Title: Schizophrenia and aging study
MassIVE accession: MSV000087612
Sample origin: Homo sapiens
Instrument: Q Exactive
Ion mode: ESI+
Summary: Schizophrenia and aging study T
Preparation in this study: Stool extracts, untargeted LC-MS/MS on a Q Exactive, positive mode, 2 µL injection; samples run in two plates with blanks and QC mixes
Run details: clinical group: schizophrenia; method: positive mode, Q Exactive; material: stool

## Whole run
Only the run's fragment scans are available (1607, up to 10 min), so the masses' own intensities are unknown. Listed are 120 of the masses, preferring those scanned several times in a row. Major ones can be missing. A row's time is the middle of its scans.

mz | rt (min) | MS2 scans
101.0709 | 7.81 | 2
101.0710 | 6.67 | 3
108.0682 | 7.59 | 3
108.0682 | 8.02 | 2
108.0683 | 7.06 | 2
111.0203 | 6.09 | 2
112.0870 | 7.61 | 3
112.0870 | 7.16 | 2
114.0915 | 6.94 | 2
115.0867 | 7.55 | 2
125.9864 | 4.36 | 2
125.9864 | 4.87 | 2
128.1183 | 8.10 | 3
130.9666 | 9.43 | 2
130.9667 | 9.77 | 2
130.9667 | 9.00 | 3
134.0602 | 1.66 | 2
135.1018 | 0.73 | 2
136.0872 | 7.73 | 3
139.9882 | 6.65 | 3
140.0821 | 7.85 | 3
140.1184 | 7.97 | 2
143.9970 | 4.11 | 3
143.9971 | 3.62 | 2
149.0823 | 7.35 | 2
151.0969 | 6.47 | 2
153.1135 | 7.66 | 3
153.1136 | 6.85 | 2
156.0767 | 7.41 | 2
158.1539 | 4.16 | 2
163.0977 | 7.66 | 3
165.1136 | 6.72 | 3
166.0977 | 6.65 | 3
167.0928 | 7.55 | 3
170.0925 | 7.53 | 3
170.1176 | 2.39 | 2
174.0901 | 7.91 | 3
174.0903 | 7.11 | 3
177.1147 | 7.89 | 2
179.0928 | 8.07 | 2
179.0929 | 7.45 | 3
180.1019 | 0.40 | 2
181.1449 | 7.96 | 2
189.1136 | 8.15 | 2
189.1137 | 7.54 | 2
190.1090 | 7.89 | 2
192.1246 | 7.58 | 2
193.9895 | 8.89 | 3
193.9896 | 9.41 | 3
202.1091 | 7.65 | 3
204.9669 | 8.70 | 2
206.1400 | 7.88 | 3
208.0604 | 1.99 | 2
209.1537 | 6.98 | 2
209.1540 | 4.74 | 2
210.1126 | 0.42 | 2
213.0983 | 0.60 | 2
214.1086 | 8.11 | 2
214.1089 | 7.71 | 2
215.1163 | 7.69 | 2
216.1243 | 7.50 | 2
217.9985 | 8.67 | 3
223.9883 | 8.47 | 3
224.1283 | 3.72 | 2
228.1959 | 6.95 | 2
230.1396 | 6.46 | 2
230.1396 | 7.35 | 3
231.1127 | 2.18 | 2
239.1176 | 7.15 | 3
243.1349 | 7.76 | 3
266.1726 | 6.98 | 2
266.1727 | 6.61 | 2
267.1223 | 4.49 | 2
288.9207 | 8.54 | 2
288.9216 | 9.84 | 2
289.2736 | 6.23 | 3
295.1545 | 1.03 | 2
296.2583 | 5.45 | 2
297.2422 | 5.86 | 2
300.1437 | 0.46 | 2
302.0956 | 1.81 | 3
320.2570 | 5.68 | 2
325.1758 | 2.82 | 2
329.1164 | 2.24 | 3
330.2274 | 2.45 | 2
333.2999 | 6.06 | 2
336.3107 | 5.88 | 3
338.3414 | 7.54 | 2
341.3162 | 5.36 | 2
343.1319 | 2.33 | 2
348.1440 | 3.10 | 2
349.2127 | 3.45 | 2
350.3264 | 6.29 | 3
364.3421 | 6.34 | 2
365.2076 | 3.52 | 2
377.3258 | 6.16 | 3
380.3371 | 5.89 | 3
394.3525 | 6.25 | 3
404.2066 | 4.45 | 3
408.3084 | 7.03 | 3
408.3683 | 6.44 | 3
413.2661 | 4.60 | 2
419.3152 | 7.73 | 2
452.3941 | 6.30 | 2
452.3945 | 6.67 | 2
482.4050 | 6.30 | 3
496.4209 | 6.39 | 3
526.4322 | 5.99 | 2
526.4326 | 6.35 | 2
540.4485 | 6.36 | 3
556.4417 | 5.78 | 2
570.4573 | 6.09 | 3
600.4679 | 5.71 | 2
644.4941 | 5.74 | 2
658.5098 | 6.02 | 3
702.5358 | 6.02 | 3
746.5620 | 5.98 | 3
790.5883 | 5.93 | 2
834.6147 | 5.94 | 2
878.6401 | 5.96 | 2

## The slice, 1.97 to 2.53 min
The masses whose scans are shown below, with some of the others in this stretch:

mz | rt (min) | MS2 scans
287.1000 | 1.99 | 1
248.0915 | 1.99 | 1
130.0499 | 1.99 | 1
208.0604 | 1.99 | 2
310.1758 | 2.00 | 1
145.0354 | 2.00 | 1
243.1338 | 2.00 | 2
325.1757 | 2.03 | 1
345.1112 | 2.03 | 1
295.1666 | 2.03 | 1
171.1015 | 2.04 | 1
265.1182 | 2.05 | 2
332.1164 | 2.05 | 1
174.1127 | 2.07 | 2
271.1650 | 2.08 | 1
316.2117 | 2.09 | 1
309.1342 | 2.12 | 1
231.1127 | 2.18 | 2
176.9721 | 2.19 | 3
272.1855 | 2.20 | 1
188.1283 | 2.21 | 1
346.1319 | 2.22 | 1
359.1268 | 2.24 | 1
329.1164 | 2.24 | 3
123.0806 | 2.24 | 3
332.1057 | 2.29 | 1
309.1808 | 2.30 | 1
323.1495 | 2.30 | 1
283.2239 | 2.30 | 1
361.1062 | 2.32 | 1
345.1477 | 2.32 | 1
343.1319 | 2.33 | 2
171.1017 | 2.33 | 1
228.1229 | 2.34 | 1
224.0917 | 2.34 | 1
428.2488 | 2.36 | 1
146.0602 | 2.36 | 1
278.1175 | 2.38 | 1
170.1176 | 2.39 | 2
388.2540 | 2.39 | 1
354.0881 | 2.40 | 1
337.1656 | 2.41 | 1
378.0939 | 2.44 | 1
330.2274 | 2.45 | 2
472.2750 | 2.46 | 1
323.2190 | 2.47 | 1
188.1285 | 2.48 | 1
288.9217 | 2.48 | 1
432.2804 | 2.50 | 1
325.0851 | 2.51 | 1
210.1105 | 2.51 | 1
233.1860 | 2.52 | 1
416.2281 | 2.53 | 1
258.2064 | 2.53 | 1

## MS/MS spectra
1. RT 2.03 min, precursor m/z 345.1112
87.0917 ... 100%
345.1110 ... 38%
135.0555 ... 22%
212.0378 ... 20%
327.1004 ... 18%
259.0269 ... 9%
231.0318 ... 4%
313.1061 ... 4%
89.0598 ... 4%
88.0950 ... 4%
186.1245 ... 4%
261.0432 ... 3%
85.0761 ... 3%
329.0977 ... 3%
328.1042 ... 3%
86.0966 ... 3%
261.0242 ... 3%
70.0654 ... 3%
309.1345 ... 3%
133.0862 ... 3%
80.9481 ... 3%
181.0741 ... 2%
Mass differences fit H2O to 327.1004. Formula candidates: C14H21N2O6S+ 0.65; C17H18ClN4O2+ 0.35. If right, neutral C14H20N2O6S, [M+H]+. Under C14H21N2O6S+: fragments: 327.1004 C14H19N2O5S+, 259.0269 C10H11O6S+, 231.0318 C9H11O5S+, 212.0378 C9H10NO3S+, 135.0555 C7H7N2O+, 89.0598 C4H9O2+, 87.0917 C4H11N2+.

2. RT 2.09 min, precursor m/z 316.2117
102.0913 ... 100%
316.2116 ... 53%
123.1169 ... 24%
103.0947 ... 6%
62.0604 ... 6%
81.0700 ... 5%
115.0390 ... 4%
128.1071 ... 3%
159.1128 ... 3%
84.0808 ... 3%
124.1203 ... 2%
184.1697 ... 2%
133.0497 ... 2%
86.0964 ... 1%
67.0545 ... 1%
C16H30NO5+; most likely C16H29NO5 as [M+H]+. No structure assigned. (p = 0.91). Likely class: Fatty Acyls.
Structure candidates for C16H29NO5 [M+H]+, most likely first: 11% COC(=O)CCC(=O)OCCN1C(C)(C)CC(O)CC1(C)C; 3% CC1(C)CC(OC(=O)CCCC(=O)O)CC(C)(C)N1CCO (in silico); 3% COC(=O)CCC(=O)OC1CC(C)(C)N(CCO)C(C)(C)C1 (in silico); 83% not listed
Assigned peaks: 62.0604: C2H8NO+; 81.0700: C6H9+; 102.0913: C5H12NO+; 123.1169: C9H15+ (C7H15NO5 lost); 316.2116: C16H30NO5+ (precursor)

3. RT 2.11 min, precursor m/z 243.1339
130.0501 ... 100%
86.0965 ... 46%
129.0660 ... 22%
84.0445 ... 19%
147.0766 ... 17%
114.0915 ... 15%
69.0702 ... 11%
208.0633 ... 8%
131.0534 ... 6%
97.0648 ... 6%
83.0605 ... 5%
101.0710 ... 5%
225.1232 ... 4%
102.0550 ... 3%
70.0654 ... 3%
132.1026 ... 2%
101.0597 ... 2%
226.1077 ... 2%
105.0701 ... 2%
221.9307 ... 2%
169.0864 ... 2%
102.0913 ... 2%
C11H19N2O4+; most likely C11H18N2O4 as [M+H]+. No structure assigned. (p = 0.72). Likely class: Carboxylic acids and derivatives.
Assigned peaks: 69.0702: C5H9+ (C6H10N2O4 lost); 83.0605: C4H7N2+ (C7H12O4 lost); 84.0445: C4H6NO+ (C7H13NO3 lost); 86.0965: C5H12N+ (C6H7NO4 lost); 97.0648: C6H9O+ (C5H10N2O3 lost); 101.0710: C4H9N2O+ (C7H10O3 lost); 114.0915: C6H12NO+ (C5H7NO3 lost); 129.0660: C5H9N2O2+ (C6H10O2 lost); 130.0501: C5H8NO3+ (C6H11NO lost); 147.0766: C5H11N2O3+ (C6H8O lost)

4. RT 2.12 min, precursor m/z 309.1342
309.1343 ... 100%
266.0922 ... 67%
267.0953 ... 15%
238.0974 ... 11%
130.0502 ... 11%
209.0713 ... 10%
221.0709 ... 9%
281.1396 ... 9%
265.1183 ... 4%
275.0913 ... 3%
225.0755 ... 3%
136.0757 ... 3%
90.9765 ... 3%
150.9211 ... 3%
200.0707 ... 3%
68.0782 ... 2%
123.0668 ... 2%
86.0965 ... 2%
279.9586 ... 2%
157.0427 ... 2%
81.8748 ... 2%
C17H17N4O2+; most likely C17H16N4O2 as [M+H]+. No structure assigned. (p = 0.89).
Assigned peaks: 136.0757: C8H10NO+ (C9H7N3O lost); 209.0713: C13H9N2O+ (C4H8N2O lost); 221.0709: C14H9N2O+ (C3H8N2O lost); 238.0974: C14H12N3O+ (C3H5NO lost); 266.0922: C15H12N3O2+ (C2H5N lost); 281.1396: C16H17N4O+ (CO lost); 309.1343: C17H17N4O2+ (precursor)

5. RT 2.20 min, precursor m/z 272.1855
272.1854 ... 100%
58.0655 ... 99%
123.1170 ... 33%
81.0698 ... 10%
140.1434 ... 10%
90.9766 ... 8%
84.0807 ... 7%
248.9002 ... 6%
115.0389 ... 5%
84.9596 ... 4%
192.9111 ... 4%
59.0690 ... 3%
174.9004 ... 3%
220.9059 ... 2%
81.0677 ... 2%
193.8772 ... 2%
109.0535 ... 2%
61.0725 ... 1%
C14H26NO4+; most likely C14H25NO4 as [M+H]+. No structure assigned. (p = 0.95). Likely class: Fatty Acyls.
Structure candidates for C14H25NO4 [M+H]+, most likely first: 25% COC(=O)CCC(=O)OC1CC(C)(C)NC(C)(C)C1; 23% CC1(C)CC(OC(=O)CCCC(=O)O)CC(C)(C)N1; 4% CC(CC(=O)OC1CC(C)(C)NC(C)(C)C1)C(=O)O; 48% not listed
Assigned peaks: 58.0655: C3H8N+; 81.0698: C6H9+ (C8H17NO4 lost); 84.0807: C5H10N+ (C9H16O4 lost); 115.0389: C5H7O3+ (C9H19NO lost); 123.1170: C9H15+ (C5H11NO4 lost); 140.1434: C9H18N+ (C5H8O4 lost); 272.1854: C14H26NO4+ (precursor)

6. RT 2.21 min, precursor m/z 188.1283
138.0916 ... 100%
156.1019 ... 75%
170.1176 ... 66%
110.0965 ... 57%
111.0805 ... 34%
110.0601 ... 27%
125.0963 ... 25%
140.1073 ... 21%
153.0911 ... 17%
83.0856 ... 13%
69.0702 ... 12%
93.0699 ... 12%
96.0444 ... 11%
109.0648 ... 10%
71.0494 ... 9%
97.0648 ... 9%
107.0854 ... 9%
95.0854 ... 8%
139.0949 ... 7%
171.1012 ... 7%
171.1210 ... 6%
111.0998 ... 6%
C9H18NO3+; most likely C9H17NO3 as [M+H]+. No structure assigned. (p = 0.96).
Assigned peaks: 69.0702: C5H9+ (C4H9NO3 lost); 71.0494: C4H7O+ (C5H11NO2 lost); 83.0856: C6H11+ (C3H7NO3 lost); 93.0699: C7H9+; 95.0854: C7H11+ (C2H7NO3 lost); 96.0444: C5H6NO+; 97.0648: C6H9O+ (C3H9NO2 lost); 107.0854: C8H11+; 109.0648: C7H9O+; 110.0601: C6H8NO+; 110.0965: C7H12N+ (C2H6O3 lost); 111.0805: C7H11O+ (C2H7NO2 lost); 125.0963: C8H13O+ (CH5NO2 lost); 138.0916: C8H12NO+; 140.1073: C8H14NO+ (CH4O2 lost); 153.0911: C9H13O2+ (H2O + NH3 lost); 156.1019: C8H14NO2+ (CH4O lost); 170.1176: C9H16NO2+ (H2O lost); 171.1012: C9H15O3+ (NH3 lost)

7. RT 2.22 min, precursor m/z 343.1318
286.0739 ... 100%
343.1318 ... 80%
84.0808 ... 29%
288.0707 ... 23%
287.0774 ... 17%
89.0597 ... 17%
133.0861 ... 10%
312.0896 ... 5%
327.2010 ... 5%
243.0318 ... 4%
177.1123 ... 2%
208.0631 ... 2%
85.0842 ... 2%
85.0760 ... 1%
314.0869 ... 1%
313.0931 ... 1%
C18H20ClN4O+; most likely C18H19ClN4O as [M+H]+. No structure assigned. (p = 0.97). Likely class: Benzodiazepines.
Assigned peaks: 84.0808: C5H10N+; 243.0318: C13H8ClN2O+ (C5H12N2 lost); 286.0739: C15H13ClN3O+ (C3H7N lost); 312.0896: C17H15ClN3O+ (CH5N lost); 343.1318: C18H20ClN4O+ (precursor)

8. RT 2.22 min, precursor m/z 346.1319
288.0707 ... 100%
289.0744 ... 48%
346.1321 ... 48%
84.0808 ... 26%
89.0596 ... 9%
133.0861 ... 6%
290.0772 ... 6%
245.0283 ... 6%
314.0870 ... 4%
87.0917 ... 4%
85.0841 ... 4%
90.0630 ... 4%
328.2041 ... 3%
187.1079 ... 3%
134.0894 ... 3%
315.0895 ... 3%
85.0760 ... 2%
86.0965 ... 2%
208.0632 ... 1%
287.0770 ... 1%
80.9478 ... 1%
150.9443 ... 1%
Small ions: 133.0861 C6H13O3+, 89.0596 C4H9O2+, 84.0808 C5H10N+.

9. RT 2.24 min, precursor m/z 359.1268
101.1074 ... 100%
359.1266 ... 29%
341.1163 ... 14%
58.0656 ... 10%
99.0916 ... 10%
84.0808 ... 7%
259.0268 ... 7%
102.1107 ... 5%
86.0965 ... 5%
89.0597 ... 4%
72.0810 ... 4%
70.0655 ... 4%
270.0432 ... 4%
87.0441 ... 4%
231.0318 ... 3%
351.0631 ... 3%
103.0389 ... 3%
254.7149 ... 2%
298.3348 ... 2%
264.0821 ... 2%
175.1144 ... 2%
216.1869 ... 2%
Best ion formula, uncertain: C18H20ClN4O2+. (p = 0.59).
Assigned peaks: 58.0656: C3H8N+; 70.0655: C4H8N+; 72.0810: C4H10N+; 84.0808: C5H10N+; 86.0965: C5H12N+; 99.0916: C5H11N2+; 101.1074: C5H13N2+; 259.0268: C13H8ClN2O2+ (C5H12N2 lost); 341.1163: C18H18ClN4O+ (H2O lost); 359.1266: C18H20ClN4O2+ (precursor)

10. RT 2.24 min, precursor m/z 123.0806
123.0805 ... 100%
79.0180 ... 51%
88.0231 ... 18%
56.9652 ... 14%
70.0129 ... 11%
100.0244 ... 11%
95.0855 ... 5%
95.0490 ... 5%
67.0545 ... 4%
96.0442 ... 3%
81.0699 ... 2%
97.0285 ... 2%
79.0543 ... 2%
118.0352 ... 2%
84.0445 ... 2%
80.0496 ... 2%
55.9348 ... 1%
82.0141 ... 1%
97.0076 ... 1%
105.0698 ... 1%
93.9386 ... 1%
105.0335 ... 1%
C8H11O+; most likely C8H10O as [M+H]+. No structure assigned. (p = 0.96).
Assigned peaks: 67.0545: C5H7+ (C3H4O lost); 79.0180: C5H3O+ (C3H8 lost); 79.0543: C6H7+ (C2H4O lost); 81.0699: C6H9+ (C2H2O lost); 95.0490: C6H7O+ (C2H4 lost); 95.0855: C7H11+ (CO lost); 123.0805: C8H11O+ (precursor)

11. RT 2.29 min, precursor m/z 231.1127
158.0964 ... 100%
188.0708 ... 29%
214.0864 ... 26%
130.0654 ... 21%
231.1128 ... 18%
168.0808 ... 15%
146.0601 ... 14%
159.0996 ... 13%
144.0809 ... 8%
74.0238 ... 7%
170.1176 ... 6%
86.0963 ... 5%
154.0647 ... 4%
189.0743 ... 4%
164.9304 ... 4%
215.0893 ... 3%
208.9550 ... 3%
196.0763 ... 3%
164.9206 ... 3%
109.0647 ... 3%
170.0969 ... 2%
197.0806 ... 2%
Level 2: Tetrahydroharman-3-carboxylic acid | C13H14N2O2 | [M+H]+ | CC1NC(C(=O)O)Cc2c1[nH]c1ccccc21. Compound class: Alkaloids and derivatives / Harmala alkaloids.
Assigned peaks: 74.0238: C2H4NO2+ (C11H11N lost); 130.0654: C9H8N+ indolylmethyl (quinolinium); 144.0809: C10H10N+ (C3H5NO2 lost); 146.0601: C9H8NO+ (C4H7NO lost); 154.0647: C11H8N+ (C2H7NO2 lost); 158.0964: C11H12N+ (C2H3NO2 lost); 168.0808: C12H10N+ (CH5NO2 lost); 170.0969: C12H12N+ (CH3NO2 lost); 188.0708: C11H10NO2+ (C2H5N lost); 196.0763: C13H10NO+ (H2O + NH3 lost); 214.0864: C13H12NO2+ (NH3 lost); 231.1128: C13H15N2O2+ (precursor)

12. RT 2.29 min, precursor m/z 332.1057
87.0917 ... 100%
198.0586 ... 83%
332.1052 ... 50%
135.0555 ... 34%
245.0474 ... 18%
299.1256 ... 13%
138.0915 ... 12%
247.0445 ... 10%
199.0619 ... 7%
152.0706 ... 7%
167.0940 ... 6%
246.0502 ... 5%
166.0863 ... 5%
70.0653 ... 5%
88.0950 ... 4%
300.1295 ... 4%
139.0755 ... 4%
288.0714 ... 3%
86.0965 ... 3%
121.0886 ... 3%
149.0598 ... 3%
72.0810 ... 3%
C16H18N3O3S+; most likely C16H17N3O3S as [M+H]+. No structure assigned. (p = 0.91). Likely class: Benzimidazoles. A better scan would help confirm this.
Structure candidates for C16H17N3O3S [M+H]+, most likely first: 14% COc1c(CO)cnc(CSc2nc3ccc(O)cc3[nH]2)c1C (in silico); 8% COc1c(C)cnc(CSc2nc3ccc(O)cc3[nH]2)c1OC; 78% not listed
Assigned peaks: 70.0653: C4H8N+; 87.0917: C4H11N2+; 135.0555: C7H7N2O+ (C9H11NO2S lost); 138.0915: C8H12NO+ (C8H6N2O2S lost); 152.0706: C8H10NO2+ (C8H8N2OS lost); 166.0863: C9H12NO2+ (C7H6N2OS lost); 198.0586: C9H12NO2S+ (C7H6N2O lost); 332.1052: C16H18N3O3S+ (precursor)

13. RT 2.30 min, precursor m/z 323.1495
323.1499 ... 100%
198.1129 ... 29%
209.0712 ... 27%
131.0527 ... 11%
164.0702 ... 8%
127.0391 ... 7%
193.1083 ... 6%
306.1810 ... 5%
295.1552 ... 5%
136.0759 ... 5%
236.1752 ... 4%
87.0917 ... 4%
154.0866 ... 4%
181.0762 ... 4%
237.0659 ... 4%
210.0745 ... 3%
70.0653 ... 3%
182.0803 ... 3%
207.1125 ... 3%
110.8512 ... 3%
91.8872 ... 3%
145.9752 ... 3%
Mass differences fit CO to 295.1552. Small ions: 154.0866 C8H12NO2+, 136.0759 C8H10NO+, 127.0391 C6H7O3+, 87.0917 C4H11N2+, 70.0653 C4H8N+.

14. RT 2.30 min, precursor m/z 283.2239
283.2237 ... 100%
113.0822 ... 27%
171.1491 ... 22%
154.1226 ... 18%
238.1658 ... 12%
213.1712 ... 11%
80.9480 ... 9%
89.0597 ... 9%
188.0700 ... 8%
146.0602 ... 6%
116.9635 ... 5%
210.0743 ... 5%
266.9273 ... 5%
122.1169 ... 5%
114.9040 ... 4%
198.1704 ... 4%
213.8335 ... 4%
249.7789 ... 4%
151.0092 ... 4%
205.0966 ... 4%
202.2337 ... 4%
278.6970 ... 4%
Mass differences fit C2H7N to 238.1658. Small ions: 113.0822 C4H9N4+, 89.0597 C4H9O2+.

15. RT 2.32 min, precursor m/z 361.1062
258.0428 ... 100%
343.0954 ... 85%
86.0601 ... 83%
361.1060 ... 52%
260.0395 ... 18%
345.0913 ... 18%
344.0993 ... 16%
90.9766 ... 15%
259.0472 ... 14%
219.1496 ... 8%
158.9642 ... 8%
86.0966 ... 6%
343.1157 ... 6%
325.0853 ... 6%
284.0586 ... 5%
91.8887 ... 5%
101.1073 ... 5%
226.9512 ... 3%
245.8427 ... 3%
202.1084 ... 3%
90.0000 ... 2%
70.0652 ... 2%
Best ion formula, uncertain: C17H18ClN4O3+. (p = 0.55).
Assigned peaks: 86.0601: C4H8NO+; 86.0966: C5H12N+; 101.1073: C5H13N2+; 258.0428: C13H9ClN3O+ (C4H9NO2 lost); 284.0586: C15H11ClN3O+ (C2H7NO2 lost); 325.0853: C17H14ClN4O+ (2 H2O lost); 343.0954: C17H16ClN4O2+ (H2O lost); 361.1060: C17H18ClN4O3+ (precursor)

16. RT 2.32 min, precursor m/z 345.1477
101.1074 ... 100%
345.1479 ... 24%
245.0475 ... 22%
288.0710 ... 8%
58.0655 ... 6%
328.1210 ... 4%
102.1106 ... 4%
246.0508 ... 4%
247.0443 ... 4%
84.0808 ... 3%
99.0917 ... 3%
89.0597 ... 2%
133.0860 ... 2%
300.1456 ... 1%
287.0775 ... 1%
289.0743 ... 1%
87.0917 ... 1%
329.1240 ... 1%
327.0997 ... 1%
[M+H]+ of C18H21ClN4O; best candidate, uncertain: CN1CCN(C(=O)c2ccccc2Nc2ccc(Cl)cc2N)CC1. (p = 0.52). Likely class: Benzene and substituted derivatives.
Structure candidates for C18H21ClN4O [M+H]+, most likely first: 52% CN1CCN(C(=O)c2ccccc2Nc2ccc(Cl)cc2N)CC1; 48% not listed
Assigned peaks: 58.0655: C3H8N+; 101.1074: C5H13N2+; 245.0475: C13H10ClN2O+ (C5H12N2 lost); 328.1210: C18H19ClN3O+ (NH3 lost); 345.1479: C18H22ClN4O+ (precursor)

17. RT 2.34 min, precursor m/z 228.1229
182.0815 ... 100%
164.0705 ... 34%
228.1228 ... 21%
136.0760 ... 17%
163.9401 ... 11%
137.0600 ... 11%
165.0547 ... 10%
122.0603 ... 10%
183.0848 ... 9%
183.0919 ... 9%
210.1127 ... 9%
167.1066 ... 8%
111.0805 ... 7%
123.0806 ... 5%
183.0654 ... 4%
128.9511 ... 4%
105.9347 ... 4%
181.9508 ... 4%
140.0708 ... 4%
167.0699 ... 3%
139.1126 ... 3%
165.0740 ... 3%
Ion formula C11H18NO4+; adduct and structure open. (p = 1.00).
Assigned peaks: 111.0805: C7H11O+ (C4H7NO3 lost); 122.0603: C7H8NO+ (C4H10O3 lost); 123.0806: C8H11O+ (C3H7NO3 lost); 136.0760: C8H10NO+ (C3H8O3 lost); 137.0600: C8H9O2+ (C3H9NO2 lost); 164.0705: C9H10NO2+; 165.0547: C9H9O3+; 167.1066: C10H15O2+ (CH3NO2 lost); 182.0815: C9H12NO3+ (C2H6O lost); 183.0654: C9H11O4+ (C2H7N lost); 210.1127: C11H16NO3+ (H2O lost); 228.1228: C11H18NO4+ (precursor)

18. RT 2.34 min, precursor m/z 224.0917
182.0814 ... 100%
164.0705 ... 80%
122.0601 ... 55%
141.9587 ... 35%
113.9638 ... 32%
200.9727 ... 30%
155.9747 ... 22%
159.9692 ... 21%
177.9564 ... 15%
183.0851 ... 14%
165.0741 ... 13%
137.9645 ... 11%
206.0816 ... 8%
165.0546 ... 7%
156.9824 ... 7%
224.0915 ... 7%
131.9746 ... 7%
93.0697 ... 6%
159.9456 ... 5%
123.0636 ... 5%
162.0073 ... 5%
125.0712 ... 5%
C11H14NO4+; most likely C11H13NO4 as [M+H]+. No structure assigned. A better scan would help confirm this. (p = 0.86).
Assigned peaks: 93.0697: C7H9+ (C4H5NO4 lost); 122.0601: C7H8NO+ (C4H6O3 lost); 164.0705: C9H10NO2+ (C2H4O2 lost); 165.0546: C9H9O3+ (C2H5NO lost); 182.0814: C9H12NO3+ (C2H2O lost); 206.0816: C11H12NO3+ (H2O lost); 224.0915: C11H14NO4+ (precursor)

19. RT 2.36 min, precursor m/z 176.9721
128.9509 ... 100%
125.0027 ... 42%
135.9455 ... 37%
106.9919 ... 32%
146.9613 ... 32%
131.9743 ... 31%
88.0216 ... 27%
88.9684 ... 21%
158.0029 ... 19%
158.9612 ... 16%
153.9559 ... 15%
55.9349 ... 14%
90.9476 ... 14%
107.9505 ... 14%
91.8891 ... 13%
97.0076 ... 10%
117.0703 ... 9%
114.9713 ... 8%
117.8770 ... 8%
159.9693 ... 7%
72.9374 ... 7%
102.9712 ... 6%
Reads as inorganic or metal-containing ion. (p = 0.80)

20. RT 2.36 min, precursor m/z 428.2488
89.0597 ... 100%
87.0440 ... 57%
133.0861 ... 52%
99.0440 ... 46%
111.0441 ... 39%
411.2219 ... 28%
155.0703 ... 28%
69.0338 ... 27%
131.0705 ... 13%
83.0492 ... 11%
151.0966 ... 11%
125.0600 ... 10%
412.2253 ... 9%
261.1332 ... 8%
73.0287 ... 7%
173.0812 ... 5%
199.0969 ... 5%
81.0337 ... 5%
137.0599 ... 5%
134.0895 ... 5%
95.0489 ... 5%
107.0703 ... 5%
C18H38NO10+; most likely C18H34O10 as [M+NH4]+. No structure assigned. (p = 0.97).
Assigned peaks: 69.0338: C4H5O+; 73.0287: C3H5O2+; 81.0337: C5H5O+; 83.0492: C5H7O+; 87.0440: C4H7O2+; 89.0597: C4H9O2+; 95.0489: C6H7O+; 99.0440: C5H7O2+; 107.0703: C4H11O3+; 111.0441: C6H7O2+; 125.0600: C7H9O2+; 131.0705: C6H11O3+; 133.0861: C6H13O3+; 137.0599: C8H9O2+; 151.0966: C6H15O4+; 155.0703: C8H11O3+; 173.0812: C8H13O4+; 199.0969: C10H15O4+; 411.2219: C18H35O10+ (NH3 lost)

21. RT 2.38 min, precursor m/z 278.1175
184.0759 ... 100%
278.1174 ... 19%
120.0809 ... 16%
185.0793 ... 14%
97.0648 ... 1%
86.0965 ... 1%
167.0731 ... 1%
Formula only (level 4): C18H15NO2, [M+H]+.
Assigned peaks: 120.0809: C8H10N+ (C10H6O2 lost); 184.0759: C12H10NO+ (C6H6O lost); 278.1174: C18H16NO2+ (precursor)

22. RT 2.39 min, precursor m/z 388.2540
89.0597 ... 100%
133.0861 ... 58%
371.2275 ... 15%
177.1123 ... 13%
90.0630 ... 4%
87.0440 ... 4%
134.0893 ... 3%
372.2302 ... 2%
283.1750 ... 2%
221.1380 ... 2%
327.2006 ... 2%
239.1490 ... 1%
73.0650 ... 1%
[M+NH4]+ of C16H34O9: Octaethylene glycol, OCCOCCOCCOCCOCCOCCOCCOCCO. (p = 0.90). Likely class: Organooxygen compounds.
Structure candidates for C16H34O9 [M+NH4]+, most likely first: 90% Octaethylene glycol, OCCOCCOCCOCCOCCOCCOCCOCCO; 10% not listed
Assigned peaks: 89.0597: C4H9O2+ (*CCOCCO); 133.0861: C6H13O3+ (*CCOCCOCCO); 177.1123: C8H17O4+ (*CCOCCOCCOCCO); 371.2275: C16H35O9+ (NH3 lost)

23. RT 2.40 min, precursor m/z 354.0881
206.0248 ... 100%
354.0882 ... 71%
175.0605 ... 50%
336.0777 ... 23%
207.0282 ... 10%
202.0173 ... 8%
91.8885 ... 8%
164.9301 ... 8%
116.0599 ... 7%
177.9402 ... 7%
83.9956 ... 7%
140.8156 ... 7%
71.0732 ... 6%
C16H17N3NaO3S+; most likely C16H17N3O3S as [M+Na]+. No structure assigned. (p = 0.93). Likely class: Benzimidazoles. This ion alone may not settle the call.
Assigned peaks: 175.0605: C8H10NNaO2+•; 336.0777: C16H15N3NaO2S+ (H2O lost); 354.0882: C16H17N3NaO3S+ (precursor)

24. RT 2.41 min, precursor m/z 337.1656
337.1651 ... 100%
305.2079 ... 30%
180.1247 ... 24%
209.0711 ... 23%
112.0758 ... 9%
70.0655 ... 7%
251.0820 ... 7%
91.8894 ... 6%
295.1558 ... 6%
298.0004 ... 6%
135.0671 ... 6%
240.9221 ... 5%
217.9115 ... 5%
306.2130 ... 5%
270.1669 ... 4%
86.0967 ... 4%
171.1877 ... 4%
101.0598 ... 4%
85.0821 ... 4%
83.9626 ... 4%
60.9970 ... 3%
Mass differences fit C2H2O to 295.1558. Small ions: 135.0671 C6H7N4+, 112.0758 C6H10NO+, 101.0598 C5H9O2+, 86.0967 C5H12N+, 70.0655 C4H8N+.

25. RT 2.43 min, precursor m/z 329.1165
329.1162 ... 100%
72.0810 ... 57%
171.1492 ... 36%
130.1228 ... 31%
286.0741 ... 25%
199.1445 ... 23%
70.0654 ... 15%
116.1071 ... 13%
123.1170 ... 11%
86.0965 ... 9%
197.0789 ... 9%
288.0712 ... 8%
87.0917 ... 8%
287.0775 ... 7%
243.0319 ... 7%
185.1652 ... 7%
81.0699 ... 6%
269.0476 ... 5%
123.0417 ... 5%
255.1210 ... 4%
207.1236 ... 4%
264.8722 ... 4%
C17H18ClN4O+; most likely C17H17ClN4O as [M+H]+. No structure assigned. (p = 0.88). Likely class: Benzodiazepines. A better scan would help confirm this.
Assigned peaks: 70.0654: C4H8N+; 72.0810: C4H10N+; 81.0699: C6H9+; 86.0965: C5H12N+; 87.0917: C4H11N2+; 123.1170: C9H15+; 207.1236: C10H15N4O+ (C7H3Cl lost); 243.0319: C13H8ClN2O+ (C4H10N2 lost); 269.0476: C15H10ClN2O+ (C2H8N2 lost); 286.0741: C15H13ClN3O+ (C2H5N lost); 329.1162: C17H18ClN4O+ (precursor)

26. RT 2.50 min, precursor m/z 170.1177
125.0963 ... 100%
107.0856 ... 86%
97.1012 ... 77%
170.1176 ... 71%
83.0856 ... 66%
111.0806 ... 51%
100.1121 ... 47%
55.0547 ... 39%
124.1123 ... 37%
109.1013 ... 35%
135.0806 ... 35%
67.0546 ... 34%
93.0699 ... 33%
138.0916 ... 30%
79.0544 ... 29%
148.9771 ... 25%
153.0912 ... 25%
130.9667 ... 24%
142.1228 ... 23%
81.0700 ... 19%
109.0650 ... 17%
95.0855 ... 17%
Ion formula C9H16NO2+; adduct and structure open. (p = 1.00).
Assigned peaks: 55.0547: C4H7+ (C5H9NO2 lost); 67.0546: C5H7+ (C4H9NO2 lost); 79.0544: C6H7+ (C3H9NO2 lost); 81.0700: C6H9+ (C3H7NO2 lost); 83.0856: C6H11+ (C3H5NO2 lost); 93.0699: C7H9+ (C2H7NO2 lost); 95.0855: C7H11+ (C2H5NO2 lost); 97.1012: C7H13+ (C2H3NO2 lost); 100.1121: C6H14N+ (C3H2O2 lost); 107.0856: C8H11+ (CH5NO2 lost); 109.0650: C7H9O+ (C2H7NO lost); 109.1013: C8H13+ (CH3NO2 lost); 111.0806: C7H11O+ (C2H5NO lost); 124.1123: C8H14N+ (CH2O2 lost); 125.0963: C8H13O+ (CH3NO lost); 135.0806: C9H11O+ (H2O + NH3 lost); 138.0916: C8H12NO+ (CH4O lost); 142.1228: C8H16NO+ (CO lost); 153.0912: C9H13O2+ (NH3 lost); 170.1176: C9H16NO2+ (precursor)

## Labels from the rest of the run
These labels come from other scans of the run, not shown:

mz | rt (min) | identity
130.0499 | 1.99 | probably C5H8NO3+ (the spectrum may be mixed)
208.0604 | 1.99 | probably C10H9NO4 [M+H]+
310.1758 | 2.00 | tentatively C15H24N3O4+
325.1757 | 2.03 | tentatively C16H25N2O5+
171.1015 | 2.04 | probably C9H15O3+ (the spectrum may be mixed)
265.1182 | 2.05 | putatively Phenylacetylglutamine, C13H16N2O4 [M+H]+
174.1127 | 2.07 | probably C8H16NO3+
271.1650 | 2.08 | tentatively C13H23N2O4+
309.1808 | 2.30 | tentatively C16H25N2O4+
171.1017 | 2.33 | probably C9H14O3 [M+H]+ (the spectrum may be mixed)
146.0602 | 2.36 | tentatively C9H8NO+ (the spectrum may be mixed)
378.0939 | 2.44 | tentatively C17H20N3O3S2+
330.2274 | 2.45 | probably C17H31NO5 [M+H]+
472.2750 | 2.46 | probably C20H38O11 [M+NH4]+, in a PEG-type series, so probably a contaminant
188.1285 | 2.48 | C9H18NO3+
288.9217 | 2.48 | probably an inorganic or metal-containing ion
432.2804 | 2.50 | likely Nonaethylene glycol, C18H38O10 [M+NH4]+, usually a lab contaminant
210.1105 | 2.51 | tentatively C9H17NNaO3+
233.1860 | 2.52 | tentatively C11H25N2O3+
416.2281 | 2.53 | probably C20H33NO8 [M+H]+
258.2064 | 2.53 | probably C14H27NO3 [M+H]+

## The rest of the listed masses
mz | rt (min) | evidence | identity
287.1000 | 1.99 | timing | probably [M+Na]+ of the molecule that gives 265.1182 (putatively Phenylacetylglutamine)
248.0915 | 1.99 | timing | probably [M+H-NH3]+ of the molecule that gives 265.1182 (putatively Phenylacetylglutamine)
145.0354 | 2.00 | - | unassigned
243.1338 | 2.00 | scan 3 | probably C11H18N2O4 [M+H]+
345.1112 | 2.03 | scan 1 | unassigned
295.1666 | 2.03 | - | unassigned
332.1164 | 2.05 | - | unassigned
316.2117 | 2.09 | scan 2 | probably C16H29NO5 [M+H]+
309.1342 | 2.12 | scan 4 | probably C17H16N4O2 [M+H]+
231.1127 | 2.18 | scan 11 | putatively Tetrahydroharman-3-carboxylic acid, C13H14N2O2 [M+H]+
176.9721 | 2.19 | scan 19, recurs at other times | probably an inorganic or metal-containing ion (perhaps background, or a peak's tail)
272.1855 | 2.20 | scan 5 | probably C14H25NO4 [M+H]+
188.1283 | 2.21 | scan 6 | probably C9H17NO3 [M+H]+
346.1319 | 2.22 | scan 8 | unassigned
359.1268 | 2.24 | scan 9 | tentatively C18H20ClN4O2+
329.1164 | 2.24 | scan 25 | probably C17H17ClN4O [M+H]+
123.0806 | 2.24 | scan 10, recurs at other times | probably C8H10O [M+H]+ (perhaps background, or a peak's tail)
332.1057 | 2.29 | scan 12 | probably C16H17N3O3S [M+H]+
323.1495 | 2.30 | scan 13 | unassigned
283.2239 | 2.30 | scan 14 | unassigned
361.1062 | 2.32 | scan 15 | tentatively C17H18ClN4O3+
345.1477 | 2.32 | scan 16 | tentatively CN1CCN(C(=O)c2ccccc2Nc2ccc(Cl)cc2N)CC1, C18H21ClN4O [M+H]+
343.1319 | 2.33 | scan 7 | probably C18H19ClN4O [M+H]+
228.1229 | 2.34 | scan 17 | C11H18NO4+
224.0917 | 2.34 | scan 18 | probably C11H13NO4 [M+H]+
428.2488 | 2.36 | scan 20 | probably C18H34O10 [M+NH4]+, in a PEG-type series, so probably a contaminant
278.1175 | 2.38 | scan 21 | probably C18H15NO2 [M+H]+
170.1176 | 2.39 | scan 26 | C9H16NO2+
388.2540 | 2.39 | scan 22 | Octaethylene glycol, C16H34O9 [M+NH4]+, usually a lab contaminant
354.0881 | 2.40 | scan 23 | probably C16H17N3O3S [M+Na]+
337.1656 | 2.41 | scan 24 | unassigned
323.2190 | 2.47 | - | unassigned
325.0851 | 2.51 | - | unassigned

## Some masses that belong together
- At 2.05 min, 3 masses probably come from one molecule, putatively Phenylacetylglutamine (C13H16N2O4): 265.1182 [M+H]+, 287.1000 [M+Na]+ and 248.0915 [M+H-NH3]+.